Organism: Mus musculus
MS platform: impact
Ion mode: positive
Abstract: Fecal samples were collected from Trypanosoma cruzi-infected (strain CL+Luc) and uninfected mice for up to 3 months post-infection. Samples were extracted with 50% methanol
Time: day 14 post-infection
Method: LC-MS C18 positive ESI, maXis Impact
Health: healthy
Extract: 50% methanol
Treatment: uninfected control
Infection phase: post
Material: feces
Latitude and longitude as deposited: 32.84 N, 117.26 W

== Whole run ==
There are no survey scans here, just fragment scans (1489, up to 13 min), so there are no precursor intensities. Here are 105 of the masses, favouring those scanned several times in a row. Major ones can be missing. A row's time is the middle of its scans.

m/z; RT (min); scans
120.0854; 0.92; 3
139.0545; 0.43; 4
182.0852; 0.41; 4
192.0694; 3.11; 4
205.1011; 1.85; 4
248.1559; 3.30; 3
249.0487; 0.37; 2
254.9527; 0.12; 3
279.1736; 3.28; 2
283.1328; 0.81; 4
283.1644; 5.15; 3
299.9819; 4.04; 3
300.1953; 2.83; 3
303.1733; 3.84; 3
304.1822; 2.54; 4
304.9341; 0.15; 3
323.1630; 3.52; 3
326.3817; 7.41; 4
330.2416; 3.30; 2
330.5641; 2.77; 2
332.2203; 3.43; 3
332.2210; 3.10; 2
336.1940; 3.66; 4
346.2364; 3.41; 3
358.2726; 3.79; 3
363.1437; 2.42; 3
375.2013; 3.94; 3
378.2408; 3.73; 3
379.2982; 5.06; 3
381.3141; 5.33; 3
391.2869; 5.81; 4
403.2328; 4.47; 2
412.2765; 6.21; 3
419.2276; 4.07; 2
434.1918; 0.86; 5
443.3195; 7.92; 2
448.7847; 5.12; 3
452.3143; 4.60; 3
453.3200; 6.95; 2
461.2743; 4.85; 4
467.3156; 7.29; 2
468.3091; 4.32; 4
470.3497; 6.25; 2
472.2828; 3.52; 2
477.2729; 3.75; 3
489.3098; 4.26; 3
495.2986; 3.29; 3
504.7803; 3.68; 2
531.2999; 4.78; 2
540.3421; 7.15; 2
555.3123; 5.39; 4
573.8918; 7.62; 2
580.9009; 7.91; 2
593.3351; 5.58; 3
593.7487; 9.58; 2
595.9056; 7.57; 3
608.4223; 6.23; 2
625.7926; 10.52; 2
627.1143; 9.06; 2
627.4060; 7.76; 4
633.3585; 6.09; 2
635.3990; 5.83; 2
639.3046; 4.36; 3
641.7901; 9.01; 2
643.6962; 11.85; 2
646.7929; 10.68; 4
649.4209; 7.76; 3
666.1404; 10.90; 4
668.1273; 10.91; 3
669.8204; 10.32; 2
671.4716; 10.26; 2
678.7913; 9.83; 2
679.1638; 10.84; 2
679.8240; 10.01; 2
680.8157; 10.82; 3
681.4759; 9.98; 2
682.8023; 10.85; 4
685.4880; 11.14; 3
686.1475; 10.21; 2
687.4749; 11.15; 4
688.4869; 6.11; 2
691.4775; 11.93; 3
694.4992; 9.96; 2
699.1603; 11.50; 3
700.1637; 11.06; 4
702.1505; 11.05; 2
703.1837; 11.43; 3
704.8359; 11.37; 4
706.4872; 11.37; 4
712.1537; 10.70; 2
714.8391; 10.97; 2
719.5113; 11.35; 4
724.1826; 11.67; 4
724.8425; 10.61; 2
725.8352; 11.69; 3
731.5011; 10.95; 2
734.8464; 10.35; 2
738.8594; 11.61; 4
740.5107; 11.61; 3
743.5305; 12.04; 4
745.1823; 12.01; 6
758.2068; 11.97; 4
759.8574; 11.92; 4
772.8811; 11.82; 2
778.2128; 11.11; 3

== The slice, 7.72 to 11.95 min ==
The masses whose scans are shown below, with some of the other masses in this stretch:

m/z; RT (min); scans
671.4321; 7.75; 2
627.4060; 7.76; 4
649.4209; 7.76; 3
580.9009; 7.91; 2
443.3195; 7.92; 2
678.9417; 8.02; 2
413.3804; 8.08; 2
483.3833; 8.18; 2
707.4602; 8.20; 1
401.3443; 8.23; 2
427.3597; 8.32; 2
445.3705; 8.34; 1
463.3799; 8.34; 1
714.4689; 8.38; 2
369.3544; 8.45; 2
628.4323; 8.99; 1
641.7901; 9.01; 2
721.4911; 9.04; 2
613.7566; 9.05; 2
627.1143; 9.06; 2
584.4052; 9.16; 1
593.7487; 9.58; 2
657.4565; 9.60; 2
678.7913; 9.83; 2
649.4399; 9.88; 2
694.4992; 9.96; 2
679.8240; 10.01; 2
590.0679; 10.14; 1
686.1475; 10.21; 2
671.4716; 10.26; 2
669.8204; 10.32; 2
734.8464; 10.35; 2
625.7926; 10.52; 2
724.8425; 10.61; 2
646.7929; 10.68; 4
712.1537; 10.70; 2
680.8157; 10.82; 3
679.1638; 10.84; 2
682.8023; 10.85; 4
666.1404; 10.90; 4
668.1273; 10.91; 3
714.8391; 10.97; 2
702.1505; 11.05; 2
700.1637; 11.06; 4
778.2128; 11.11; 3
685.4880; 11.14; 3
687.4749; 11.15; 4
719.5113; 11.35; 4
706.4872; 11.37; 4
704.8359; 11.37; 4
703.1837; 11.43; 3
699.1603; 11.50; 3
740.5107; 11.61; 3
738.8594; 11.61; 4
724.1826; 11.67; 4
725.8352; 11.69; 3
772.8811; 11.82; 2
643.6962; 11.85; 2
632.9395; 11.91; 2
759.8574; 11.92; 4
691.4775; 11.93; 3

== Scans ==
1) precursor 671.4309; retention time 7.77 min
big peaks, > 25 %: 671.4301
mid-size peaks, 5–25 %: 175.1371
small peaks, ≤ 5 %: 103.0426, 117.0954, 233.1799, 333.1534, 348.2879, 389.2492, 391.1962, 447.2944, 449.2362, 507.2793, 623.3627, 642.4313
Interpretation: No formula scored well. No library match.

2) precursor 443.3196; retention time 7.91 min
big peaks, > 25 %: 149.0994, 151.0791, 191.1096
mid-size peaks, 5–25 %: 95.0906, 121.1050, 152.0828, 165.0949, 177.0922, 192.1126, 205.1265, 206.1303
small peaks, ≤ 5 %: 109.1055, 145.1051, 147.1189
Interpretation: Best ion formula, uncertain: C28H43O4+. This scan alone may not settle the call. Much of the strong signal is not assigned to this ion.

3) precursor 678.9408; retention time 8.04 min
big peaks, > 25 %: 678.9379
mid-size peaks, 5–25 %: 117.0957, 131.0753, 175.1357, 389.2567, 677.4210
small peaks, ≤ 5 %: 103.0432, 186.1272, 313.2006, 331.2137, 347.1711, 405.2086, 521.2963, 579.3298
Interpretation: No formula scored well. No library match.

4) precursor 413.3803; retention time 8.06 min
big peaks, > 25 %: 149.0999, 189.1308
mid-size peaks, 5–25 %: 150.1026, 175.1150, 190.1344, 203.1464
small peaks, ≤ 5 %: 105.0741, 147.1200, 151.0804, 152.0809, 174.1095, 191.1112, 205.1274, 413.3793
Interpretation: Best ion formula, uncertain: C29H49O+. This scan alone may not settle the call. Much of the strong signal is not assigned to this ion.

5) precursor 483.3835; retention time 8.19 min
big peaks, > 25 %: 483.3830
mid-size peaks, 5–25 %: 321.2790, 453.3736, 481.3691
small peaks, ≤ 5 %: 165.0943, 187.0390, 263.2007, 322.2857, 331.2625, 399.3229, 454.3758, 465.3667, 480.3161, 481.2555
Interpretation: Best ion formula, uncertain: C30H52NaO3+. This scan alone may not settle the call.

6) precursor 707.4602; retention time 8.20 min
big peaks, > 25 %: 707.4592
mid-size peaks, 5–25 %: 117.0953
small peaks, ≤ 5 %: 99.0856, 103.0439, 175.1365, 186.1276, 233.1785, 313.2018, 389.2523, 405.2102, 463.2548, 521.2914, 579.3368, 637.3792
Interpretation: Best ion formula, uncertain: C34H68NaO13+. This scan alone may not settle the call.

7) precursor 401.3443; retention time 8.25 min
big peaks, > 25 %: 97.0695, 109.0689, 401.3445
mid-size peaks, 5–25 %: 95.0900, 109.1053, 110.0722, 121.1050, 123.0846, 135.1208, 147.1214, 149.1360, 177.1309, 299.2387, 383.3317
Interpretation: C27H45O2+; most likely C27H44O2 as [M+H]+. No structure assigned. Much of the strong signal is not assigned to this ion.

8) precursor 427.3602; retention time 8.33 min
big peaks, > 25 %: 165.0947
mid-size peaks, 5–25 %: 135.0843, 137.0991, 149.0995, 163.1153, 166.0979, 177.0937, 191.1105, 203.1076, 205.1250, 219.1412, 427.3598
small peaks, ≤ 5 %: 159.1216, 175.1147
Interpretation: Ion formula C29H47O2+; adduct and structure open. This scan alone may not settle the call. Much of the strong signal is not assigned to this ion.

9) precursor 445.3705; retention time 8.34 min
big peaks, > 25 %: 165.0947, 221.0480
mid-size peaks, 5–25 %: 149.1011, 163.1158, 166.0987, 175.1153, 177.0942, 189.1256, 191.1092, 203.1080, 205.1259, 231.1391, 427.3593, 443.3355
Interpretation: Ion formula C29H49O3+; adduct and structure open. This scan alone may not settle the call. Much of the strong signal is not assigned to this ion.

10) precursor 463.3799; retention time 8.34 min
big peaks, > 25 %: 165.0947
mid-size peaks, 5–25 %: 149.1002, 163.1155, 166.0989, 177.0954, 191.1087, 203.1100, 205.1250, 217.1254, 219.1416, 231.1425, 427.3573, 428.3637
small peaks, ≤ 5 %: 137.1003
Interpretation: Best ion formula, uncertain: C29H51O4+. This ion alone may not settle the call. Much of the strong signal is not assigned to this ion.

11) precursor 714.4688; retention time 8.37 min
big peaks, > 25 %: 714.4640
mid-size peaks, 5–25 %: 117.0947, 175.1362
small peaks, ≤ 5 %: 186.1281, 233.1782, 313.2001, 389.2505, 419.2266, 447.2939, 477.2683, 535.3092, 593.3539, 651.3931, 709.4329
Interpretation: No formula scored well. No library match.

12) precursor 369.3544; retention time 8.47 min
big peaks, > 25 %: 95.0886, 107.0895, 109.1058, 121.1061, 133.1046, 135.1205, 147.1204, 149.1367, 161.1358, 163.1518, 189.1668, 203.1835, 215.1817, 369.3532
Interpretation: Ion formula C27H45+; adduct and structure open. This scan alone may not settle the call. Much of the strong signal is not assigned to this ion.

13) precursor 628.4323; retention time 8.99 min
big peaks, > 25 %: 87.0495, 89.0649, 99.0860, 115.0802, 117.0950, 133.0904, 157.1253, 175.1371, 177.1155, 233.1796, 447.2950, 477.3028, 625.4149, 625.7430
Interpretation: Reads as siloxane background ion. This scan alone may not settle the call.

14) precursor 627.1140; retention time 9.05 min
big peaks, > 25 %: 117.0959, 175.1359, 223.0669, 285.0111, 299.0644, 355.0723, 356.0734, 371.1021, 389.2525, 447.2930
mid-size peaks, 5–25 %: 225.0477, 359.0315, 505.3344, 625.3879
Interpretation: Reads as siloxane background ion.

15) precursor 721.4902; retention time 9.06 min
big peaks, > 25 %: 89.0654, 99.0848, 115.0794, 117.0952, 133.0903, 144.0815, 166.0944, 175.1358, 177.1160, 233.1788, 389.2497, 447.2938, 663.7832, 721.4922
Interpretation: Best ion formula, uncertain: C39H70NaO10+. The call may need more than this one scan. Much of the strong signal is not assigned to this ion.

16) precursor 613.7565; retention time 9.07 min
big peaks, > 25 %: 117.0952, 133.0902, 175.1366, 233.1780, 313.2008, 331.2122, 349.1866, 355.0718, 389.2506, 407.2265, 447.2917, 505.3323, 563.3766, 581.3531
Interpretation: No formula scored well. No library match.

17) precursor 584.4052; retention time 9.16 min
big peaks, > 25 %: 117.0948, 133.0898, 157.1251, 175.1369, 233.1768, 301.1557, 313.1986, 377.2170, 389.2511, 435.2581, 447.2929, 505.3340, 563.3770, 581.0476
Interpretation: Best ion formula, uncertain: C28H58NO11+. The call may need more than this one scan. Much of the strong signal is not assigned to this ion.

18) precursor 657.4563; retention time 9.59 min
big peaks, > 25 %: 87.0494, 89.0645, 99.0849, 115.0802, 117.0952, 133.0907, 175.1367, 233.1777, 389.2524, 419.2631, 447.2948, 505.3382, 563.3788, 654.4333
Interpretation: Best ion formula, uncertain: C34H66NaO10+. The call may need more than this one scan. Much of the strong signal is not assigned to this ion.

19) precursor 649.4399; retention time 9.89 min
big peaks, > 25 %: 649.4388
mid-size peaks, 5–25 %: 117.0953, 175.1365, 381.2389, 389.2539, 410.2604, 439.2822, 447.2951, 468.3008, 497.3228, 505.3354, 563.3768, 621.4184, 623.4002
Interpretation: No formula scored well. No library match.

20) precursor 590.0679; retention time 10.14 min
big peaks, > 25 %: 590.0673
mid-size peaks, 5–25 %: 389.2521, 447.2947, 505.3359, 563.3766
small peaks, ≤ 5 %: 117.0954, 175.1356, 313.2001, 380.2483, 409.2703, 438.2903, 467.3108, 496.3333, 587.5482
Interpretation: Reads as inorganic or metal-containing ion. This scan alone may not settle the call.

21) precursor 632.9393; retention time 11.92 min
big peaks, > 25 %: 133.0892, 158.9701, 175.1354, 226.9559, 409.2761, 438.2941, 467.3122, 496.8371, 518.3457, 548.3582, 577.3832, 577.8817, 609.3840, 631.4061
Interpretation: Reads as inorganic or metal-containing ion. This scan alone may not settle the call.

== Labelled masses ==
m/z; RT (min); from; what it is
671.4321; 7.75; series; likely a PEG-type polymer or detergent, one of a series 44.026 Da apart in neutral mass
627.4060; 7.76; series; likely a PEG-type polymer or detergent, one of a series 44.026 Da apart in neutral mass
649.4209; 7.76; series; likely a PEG-type polymer or detergent, one of a series 44.026 Da apart in neutral mass
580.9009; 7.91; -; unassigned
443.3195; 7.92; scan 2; tentatively C28H43O4+ (the spectrum may be mixed)
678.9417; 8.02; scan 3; unassigned
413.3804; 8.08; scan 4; tentatively C29H49O+ (the spectrum may be mixed)
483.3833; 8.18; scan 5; tentatively C30H52NaO3+
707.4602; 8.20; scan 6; tentatively C34H68NaO13+
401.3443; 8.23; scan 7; probably C27H44O2 [M+H]+ (the spectrum may be mixed)
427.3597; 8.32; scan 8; probably C29H47O2+ (the spectrum may be mixed)
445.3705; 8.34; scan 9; probably C29H49O3+ (the spectrum may be mixed)
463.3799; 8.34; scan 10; tentatively C29H51O4+ (the spectrum may be mixed)
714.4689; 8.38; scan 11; unassigned
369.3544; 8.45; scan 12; probably C27H45+ (the spectrum may be mixed)
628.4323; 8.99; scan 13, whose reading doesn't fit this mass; unassigned
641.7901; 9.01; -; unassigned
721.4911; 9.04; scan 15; tentatively C39H70NaO10+ (the spectrum may be mixed), in a PEG-type series, so probably a contaminant
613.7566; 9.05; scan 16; unassigned
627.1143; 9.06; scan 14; probably a siloxane background ion
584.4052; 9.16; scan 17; tentatively C28H58NO11+ (the spectrum may be mixed)
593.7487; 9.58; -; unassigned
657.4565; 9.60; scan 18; tentatively C34H66NaO10+ (the spectrum may be mixed), in a PEG-type series, so probably a contaminant
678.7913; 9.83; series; likely a PEG-type polymer or detergent, one of a series 44.026 Da apart in neutral mass
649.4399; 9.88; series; likely a PEG-type polymer or detergent, one of a series 44.026 Da apart in neutral mass
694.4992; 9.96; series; likely a PEG-type polymer or detergent, one of a series 44.026 Da apart in neutral mass
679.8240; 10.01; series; likely a PEG-type polymer or detergent, one of a series 44.026 Da apart in neutral mass
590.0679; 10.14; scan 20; probably an inorganic or metal-containing ion
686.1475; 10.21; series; likely a PEG-type polymer or detergent, one of a series 44.026 Da apart in neutral mass
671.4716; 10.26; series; likely a PEG-type polymer or detergent, one of a series 44.026 Da apart in neutral mass
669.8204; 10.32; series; likely a PEG-type polymer or detergent, one of a series 44.026 Da apart in neutral mass
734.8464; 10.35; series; likely a PEG-type polymer or detergent, one of a series 44.026 Da apart in neutral mass
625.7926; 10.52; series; likely a PEG-type polymer or detergent, one of a series 44.026 Da apart in neutral mass
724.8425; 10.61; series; likely a PEG-type polymer or detergent, one of a series 44.026 Da apart in neutral mass
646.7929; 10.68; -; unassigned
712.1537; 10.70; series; likely a PEG-type polymer or detergent, one of a series 44.026 Da apart in neutral mass
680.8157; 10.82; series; likely a PEG-type polymer or detergent, one of a series 44.026 Da apart in neutral mass
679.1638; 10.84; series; likely a PEG-type polymer or detergent, one of a series 44.026 Da apart in neutral mass
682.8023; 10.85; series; likely a PEG-type polymer or detergent, one of a series 44.026 Da apart in neutral mass
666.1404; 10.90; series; likely a PEG-type polymer or detergent, one of a series 44.026 Da apart in neutral mass
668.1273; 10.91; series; likely a PEG-type polymer or detergent, one of a series 44.026 Da apart in neutral mass
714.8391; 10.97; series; likely a PEG-type polymer or detergent, one of a series 44.026 Da apart in neutral mass
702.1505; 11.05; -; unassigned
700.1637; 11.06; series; likely a PEG-type polymer or detergent, one of a series 44.026 Da apart in neutral mass
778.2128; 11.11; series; likely a PEG-type polymer or detergent, one of a series 44.026 Da apart in neutral mass
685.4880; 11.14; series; likely a PEG-type polymer or detergent, one of a series 44.026 Da apart in neutral mass
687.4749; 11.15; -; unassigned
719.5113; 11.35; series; likely a PEG-type polymer or detergent, one of a series 44.026 Da apart in neutral mass
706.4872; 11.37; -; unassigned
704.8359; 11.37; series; likely a PEG-type polymer or detergent, one of a series 44.026 Da apart in neutral mass
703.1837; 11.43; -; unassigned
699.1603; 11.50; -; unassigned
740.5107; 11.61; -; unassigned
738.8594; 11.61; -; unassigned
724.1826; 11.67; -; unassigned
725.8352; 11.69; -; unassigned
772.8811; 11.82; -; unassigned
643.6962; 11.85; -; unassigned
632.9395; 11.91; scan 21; probably an inorganic or metal-containing ion
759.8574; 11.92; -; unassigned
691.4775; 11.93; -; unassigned